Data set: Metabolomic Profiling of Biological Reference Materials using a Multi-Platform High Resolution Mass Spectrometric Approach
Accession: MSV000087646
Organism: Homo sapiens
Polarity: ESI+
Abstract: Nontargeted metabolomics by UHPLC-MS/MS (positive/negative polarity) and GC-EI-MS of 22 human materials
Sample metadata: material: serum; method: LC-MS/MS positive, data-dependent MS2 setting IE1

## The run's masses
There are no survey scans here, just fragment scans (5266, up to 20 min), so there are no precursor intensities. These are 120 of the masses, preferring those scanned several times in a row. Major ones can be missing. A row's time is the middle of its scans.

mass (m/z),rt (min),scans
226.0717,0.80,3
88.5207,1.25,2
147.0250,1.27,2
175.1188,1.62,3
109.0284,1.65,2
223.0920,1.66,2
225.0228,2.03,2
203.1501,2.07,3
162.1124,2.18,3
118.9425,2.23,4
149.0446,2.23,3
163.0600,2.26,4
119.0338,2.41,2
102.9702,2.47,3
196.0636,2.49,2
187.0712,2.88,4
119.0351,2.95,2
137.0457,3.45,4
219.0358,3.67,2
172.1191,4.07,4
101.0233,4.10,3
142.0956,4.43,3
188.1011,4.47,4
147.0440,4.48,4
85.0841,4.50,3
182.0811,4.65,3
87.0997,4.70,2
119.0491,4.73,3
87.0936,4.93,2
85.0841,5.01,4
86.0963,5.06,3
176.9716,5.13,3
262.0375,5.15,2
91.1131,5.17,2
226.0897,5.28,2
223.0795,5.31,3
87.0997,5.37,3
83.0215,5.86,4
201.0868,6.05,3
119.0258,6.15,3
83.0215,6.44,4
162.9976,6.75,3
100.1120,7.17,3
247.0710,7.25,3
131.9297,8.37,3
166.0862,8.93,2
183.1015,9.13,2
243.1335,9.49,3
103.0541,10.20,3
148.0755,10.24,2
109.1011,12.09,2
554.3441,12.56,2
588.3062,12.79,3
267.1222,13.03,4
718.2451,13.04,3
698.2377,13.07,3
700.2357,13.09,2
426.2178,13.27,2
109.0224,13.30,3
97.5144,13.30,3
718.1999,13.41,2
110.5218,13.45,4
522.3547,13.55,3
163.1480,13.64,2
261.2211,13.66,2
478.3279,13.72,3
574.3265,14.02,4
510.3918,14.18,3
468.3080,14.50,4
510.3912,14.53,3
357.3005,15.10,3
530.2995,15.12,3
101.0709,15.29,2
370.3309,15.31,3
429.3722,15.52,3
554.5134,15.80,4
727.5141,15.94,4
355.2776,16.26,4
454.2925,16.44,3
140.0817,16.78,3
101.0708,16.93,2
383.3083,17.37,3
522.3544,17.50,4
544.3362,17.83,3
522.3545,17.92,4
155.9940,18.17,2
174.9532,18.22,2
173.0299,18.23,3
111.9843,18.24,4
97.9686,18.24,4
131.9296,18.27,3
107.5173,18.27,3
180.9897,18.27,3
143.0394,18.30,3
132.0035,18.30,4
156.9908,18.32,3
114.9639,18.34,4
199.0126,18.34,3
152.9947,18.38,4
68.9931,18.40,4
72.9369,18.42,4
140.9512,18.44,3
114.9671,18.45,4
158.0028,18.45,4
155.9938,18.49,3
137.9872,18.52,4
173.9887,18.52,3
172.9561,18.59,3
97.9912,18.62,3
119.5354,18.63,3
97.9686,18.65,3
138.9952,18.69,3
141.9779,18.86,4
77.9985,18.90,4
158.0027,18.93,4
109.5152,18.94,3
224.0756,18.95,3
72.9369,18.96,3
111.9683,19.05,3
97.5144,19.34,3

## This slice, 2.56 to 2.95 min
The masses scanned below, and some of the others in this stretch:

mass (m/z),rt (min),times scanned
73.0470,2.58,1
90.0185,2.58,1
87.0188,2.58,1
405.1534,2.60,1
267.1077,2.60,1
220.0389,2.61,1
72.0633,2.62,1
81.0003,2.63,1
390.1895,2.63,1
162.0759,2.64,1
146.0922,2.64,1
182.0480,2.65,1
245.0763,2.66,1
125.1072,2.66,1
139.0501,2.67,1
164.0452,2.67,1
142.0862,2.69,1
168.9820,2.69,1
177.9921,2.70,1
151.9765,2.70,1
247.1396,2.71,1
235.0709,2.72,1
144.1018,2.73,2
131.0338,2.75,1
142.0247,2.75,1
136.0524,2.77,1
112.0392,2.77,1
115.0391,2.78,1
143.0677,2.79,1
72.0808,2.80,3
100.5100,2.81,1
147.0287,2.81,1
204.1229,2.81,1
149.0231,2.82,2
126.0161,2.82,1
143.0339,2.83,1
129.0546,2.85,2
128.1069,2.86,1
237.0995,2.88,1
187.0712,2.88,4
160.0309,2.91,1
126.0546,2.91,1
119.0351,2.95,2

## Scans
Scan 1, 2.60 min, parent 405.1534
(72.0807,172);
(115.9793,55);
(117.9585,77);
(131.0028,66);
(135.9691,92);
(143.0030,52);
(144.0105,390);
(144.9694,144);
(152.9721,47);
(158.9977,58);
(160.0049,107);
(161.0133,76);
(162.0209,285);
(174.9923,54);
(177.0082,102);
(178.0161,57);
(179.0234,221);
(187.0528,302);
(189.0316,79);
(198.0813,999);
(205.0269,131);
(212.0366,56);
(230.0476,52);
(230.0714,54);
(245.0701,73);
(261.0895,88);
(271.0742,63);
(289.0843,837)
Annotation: Reads as iron adduct ion (FeC15H34O7Na+).

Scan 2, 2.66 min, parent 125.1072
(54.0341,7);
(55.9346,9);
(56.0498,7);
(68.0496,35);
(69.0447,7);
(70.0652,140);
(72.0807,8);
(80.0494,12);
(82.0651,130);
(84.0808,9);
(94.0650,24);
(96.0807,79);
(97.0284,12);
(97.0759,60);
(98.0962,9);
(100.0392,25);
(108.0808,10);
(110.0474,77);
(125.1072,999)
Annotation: The ion is C7H13N2+. Class: Azepanes.
Assigned peaks: 54.0341: C3H4N+ (C4H9N lost); 56.0498: C3H6N+ (C4H7N lost); 68.0496: C4H6N+ (C3H7N lost); 69.0447: C3H5N2+ (C4H8 lost); 70.0652: C4H8N+ (C3H5N lost); 72.0807: C4H10N+ (C3H3N lost); 80.0494: C5H6N+ (C2H7N lost); 82.0651: C5H8N+ (C2H5N lost); 84.0808: C5H10N+ (C2H3N lost); 94.0650: C6H8N+ (CH5N lost); 96.0807: C6H10N+ (CH3N lost); 97.0759: C5H9N2+ (C2H4 lost); 98.0962: C6H12N+ (HCN lost); 108.0808: C7H10N+ (NH3 lost); 125.1072: C7H13N2+ (precursor)

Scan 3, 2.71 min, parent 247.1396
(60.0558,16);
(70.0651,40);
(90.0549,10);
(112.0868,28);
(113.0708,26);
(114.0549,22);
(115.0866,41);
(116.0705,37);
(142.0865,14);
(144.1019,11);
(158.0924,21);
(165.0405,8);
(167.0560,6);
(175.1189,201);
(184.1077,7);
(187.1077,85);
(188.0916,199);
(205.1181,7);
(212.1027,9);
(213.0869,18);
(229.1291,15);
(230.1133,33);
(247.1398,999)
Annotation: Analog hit: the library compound | CCC(=O)NC(CCCN=C(N)N)C(=O)O | [M+H]+ | delta +15.9949 | +O. Ion C9H19N4O4+, neutral C9H18N4O4. Probably an extra oxygen (hydroxylated or oxidized form); the site is not known. The formula is firmer than the structure.
Assigned peaks: 70.0651: C4H8N+ (C5H11N3O4 lost); 90.0549: C3H8NO2+ (C6H11N3O2 lost); 112.0868: C5H10N3+ (C4H9NO4 lost); 113.0708: C5H9N2O+ (C4H10N2O3 lost); 115.0866: C5H11N2O+ (C4H8N2O3 lost); 116.0705: C5H10NO2+ (C4H9N3O2 lost); 142.0865: C7H12NO2+ (C2H7N3O2 lost); 144.1019: C7H14NO2+ (C2H5N3O2 lost); 158.0924: C6H12N3O2+ (C3H7NO2 lost); 175.1189: C6H15N4O2+ (C3H4O2 lost); 184.1077: C8H14N3O2+ (CH5NO2 lost); 187.1077: C8H15N2O3+ (CH4N2O lost); 188.0916: C8H14NO4+ (CH5N3 lost); 205.1181: C8H17N2O4+ (CH2N2 lost); 212.1027: C9H14N3O3+ (H2O + NH3 lost); 229.1291: C9H17N4O3+ (H2O lost); 230.1133: C9H16N3O4+ (NH3 lost); 247.1398: C9H19N4O4+ (precursor)

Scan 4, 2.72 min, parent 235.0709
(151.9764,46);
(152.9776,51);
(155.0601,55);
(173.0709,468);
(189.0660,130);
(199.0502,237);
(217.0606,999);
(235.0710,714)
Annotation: Ion C11H11N2O4+, likely [M+H]+ of C11H10N2O4; structure open.
Assigned peaks: 155.0601: C10H7N2+ (CH4O4 lost); 173.0709: C10H9N2O+ (CH2O3 lost); 189.0660: C10H9N2O2+ (CH2O2 lost); 199.0502: C11H7N2O2+ (2 H2O lost); 217.0606: C11H9N2O3+ (H2O lost); 235.0710: C11H11N2O4+ (precursor)

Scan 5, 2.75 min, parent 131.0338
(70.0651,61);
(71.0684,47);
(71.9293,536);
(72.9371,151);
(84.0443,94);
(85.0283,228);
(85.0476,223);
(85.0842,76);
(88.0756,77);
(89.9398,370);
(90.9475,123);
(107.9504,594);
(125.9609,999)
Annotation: Best ion formula, uncertain: C5H7O4+. Much of the strong signal is not assigned to this ion.

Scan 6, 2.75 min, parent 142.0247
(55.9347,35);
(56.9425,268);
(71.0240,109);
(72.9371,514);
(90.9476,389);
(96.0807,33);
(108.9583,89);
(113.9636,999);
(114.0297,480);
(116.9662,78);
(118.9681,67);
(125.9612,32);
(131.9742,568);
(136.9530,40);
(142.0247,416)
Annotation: Reads as inorganic or metal-containing ion.

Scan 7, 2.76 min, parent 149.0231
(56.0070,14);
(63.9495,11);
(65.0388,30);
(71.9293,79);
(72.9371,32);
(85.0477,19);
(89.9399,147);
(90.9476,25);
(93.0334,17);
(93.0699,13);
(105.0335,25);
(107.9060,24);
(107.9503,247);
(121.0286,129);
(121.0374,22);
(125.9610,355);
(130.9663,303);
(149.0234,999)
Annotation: Reads as inorganic or metal-containing ion.

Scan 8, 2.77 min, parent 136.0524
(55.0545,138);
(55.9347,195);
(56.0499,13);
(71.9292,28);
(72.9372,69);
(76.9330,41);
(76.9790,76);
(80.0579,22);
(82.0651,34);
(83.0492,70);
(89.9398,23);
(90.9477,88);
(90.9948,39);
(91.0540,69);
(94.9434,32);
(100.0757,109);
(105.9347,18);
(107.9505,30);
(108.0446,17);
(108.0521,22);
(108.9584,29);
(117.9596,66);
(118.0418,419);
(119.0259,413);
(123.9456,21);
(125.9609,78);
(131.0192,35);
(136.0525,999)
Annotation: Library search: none. Formula: undetermined. Mass differences fit NH3 to 119.0259, H2O to 118.0418, HCl to 100.0757, C3H9N to 76.9790. Low-mass fragments fit 100.0757 C5H10NO+, 91.0540 C7H7+, 83.0492 C5H7O+, 55.0545 C4H7+.

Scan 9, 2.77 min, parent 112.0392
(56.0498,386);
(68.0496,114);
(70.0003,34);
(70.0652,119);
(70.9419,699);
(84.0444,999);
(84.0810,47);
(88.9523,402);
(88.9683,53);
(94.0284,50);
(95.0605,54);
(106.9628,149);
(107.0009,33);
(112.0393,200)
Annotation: The ion is C5H6NO2+.
Possible structures (probability): 5-hydroxy-1H-pyrrole-2-carbaldehyde, O=Cc1ccc(O)[nH]1 as [M+H]+ (10%); 3-hydroxy-1H-pyrrole-2-carbaldehyde, O=Cc1[nH]ccc1O as [M+H]+ (8%); Pyroglutamic acid, O=C1CCC(C(=O)O)N1 as [M+H-H2O]+ (6%); 5-imino-4-methylfuran-2-one, CC1=CC(=O)OC1=N as [M+H]+ (4%); something else (72%)
Assigned peaks: 56.0498: C3H6N+ (C2O2 lost); 68.0496: C4H6N+ (CO2 lost); 84.0444: C4H6NO+ (CO lost); 94.0284: C5H4NO+ (H2O lost); 112.0393: C5H6NO2+ (precursor)

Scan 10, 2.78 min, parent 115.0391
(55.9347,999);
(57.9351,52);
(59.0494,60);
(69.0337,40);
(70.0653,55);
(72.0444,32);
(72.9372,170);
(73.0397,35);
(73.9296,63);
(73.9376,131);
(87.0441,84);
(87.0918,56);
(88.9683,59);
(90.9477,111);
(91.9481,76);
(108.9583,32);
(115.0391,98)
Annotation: The ion is C5H7O3+. A better scan would help confirm this. Much of the strong signal is not assigned to this ion.

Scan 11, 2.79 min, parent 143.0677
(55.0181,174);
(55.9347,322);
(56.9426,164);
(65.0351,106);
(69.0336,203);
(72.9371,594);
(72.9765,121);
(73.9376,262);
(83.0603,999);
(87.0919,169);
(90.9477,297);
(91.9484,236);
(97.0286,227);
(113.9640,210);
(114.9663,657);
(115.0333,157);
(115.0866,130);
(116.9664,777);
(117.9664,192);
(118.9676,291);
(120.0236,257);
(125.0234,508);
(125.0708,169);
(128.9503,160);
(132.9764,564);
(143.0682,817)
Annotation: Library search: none. Formula: undetermined. Low-mass fragments fit 97.0286 C5H5O2+, 83.0603 C4H7N2+, 69.0336 C4H5O+.

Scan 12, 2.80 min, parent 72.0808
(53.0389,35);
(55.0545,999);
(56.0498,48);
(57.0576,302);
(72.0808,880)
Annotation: The ion is C4H10N+.
Assigned peaks: 55.0545: C4H7+ (NH3 lost); 56.0498: C3H6N+ (CH4 lost); 72.0808: C4H10N+ (precursor)

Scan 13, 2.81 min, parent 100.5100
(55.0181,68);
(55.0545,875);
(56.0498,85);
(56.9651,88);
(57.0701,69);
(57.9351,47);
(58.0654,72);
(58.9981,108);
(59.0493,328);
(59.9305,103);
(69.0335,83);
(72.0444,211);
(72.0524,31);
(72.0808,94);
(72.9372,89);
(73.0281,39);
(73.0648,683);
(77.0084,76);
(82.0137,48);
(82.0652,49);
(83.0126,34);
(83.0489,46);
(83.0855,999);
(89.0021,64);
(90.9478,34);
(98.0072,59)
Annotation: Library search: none. Formula: undetermined.

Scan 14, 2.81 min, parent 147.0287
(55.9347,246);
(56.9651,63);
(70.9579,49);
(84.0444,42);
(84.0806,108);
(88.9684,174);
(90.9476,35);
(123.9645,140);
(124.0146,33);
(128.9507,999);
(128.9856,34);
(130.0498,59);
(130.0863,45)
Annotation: Reads as inorganic or metal-containing ion.

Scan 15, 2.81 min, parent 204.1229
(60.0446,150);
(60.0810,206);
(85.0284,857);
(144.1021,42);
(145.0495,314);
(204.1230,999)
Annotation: The ion is C9H18NO4+.
Assigned peaks: 60.0446: C2H6NO+ (C7H12O3 lost); 60.0810: C3H10N+ (C6H8O4 lost); 85.0284: C4H5O2+ (C5H13NO2 lost); 144.1021: C7H14NO2+ (C2H4O2 lost); 145.0495: C6H9O4+ (C3H9N lost); 204.1230: C9H18NO4+ (precursor)

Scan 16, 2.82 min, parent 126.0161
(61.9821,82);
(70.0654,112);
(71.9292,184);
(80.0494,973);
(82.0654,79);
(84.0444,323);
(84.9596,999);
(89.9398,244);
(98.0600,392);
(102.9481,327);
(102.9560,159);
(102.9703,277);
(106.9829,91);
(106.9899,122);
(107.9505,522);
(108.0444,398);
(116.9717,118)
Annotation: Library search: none. Formula: undetermined.

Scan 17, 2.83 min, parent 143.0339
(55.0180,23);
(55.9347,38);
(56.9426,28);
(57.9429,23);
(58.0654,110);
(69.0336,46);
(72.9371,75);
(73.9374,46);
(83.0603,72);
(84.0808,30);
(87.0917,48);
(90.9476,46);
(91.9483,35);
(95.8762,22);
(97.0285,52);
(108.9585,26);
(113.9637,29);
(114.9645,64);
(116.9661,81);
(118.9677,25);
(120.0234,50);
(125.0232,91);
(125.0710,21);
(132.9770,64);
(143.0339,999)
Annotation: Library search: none. Formula: undetermined. Mass differences fit H2O to 125.0232, CH2O2 to 97.0285, C2H2O3 to 69.0336. Low-mass fragments fit 125.0232 C6H5O3+, 97.0285 C5H5O2+, 69.0336 C4H5O+, 55.0180 C3H3O+.

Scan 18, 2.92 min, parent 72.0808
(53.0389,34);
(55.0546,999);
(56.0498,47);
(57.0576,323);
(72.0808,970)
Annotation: The ion is C4H10N+.
Assigned peaks: 55.0546: C4H7+ (NH3 lost); 56.0498: C3H6N+ (CH4 lost); 72.0808: C4H10N+ (precursor)

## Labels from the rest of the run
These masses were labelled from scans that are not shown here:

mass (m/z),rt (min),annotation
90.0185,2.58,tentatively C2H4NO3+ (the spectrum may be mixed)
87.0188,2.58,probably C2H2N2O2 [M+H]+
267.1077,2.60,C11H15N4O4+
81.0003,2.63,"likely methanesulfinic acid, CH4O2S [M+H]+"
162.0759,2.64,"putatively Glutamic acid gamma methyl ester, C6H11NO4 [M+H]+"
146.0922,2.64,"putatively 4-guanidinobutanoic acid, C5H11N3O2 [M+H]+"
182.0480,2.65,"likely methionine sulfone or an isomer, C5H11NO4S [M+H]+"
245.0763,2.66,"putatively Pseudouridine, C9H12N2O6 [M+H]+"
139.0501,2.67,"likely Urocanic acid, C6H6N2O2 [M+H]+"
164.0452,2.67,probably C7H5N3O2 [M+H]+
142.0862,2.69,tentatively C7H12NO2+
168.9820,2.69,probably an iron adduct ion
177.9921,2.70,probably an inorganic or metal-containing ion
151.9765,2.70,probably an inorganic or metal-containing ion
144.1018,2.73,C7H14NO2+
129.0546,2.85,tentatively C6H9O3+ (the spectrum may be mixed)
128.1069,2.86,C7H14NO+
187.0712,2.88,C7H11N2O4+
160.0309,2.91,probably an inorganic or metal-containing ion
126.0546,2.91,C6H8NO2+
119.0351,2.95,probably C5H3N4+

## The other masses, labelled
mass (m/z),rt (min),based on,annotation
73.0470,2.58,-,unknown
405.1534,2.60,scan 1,probably an iron adduct ion
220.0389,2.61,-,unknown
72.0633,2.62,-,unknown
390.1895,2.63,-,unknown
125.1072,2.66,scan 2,C7H13N2+
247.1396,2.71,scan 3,probably C9H18N4O4 [M+H]+
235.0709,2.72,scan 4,probably C11H10N2O4 [M+H]+
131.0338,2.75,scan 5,tentatively C5H7O4+ (the spectrum may be mixed)
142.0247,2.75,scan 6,probably an inorganic or metal-containing ion
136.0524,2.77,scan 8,unknown
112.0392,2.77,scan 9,C5H6NO2+
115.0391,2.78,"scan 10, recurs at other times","probably C5H7O3+ (the spectrum may be mixed) (perhaps background, or a peak's tail)"
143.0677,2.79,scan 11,unknown
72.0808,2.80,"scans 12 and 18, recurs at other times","C4H10N+ (perhaps background, or a peak's tail)"
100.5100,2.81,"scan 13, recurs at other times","unknown (perhaps background, or a peak's tail)"
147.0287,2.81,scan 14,probably an inorganic or metal-containing ion
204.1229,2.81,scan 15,C9H18NO4+
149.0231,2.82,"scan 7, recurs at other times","probably an inorganic or metal-containing ion (perhaps background, or a peak's tail)"
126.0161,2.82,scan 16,unknown
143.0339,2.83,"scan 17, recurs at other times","unknown (perhaps background, or a peak's tail)"
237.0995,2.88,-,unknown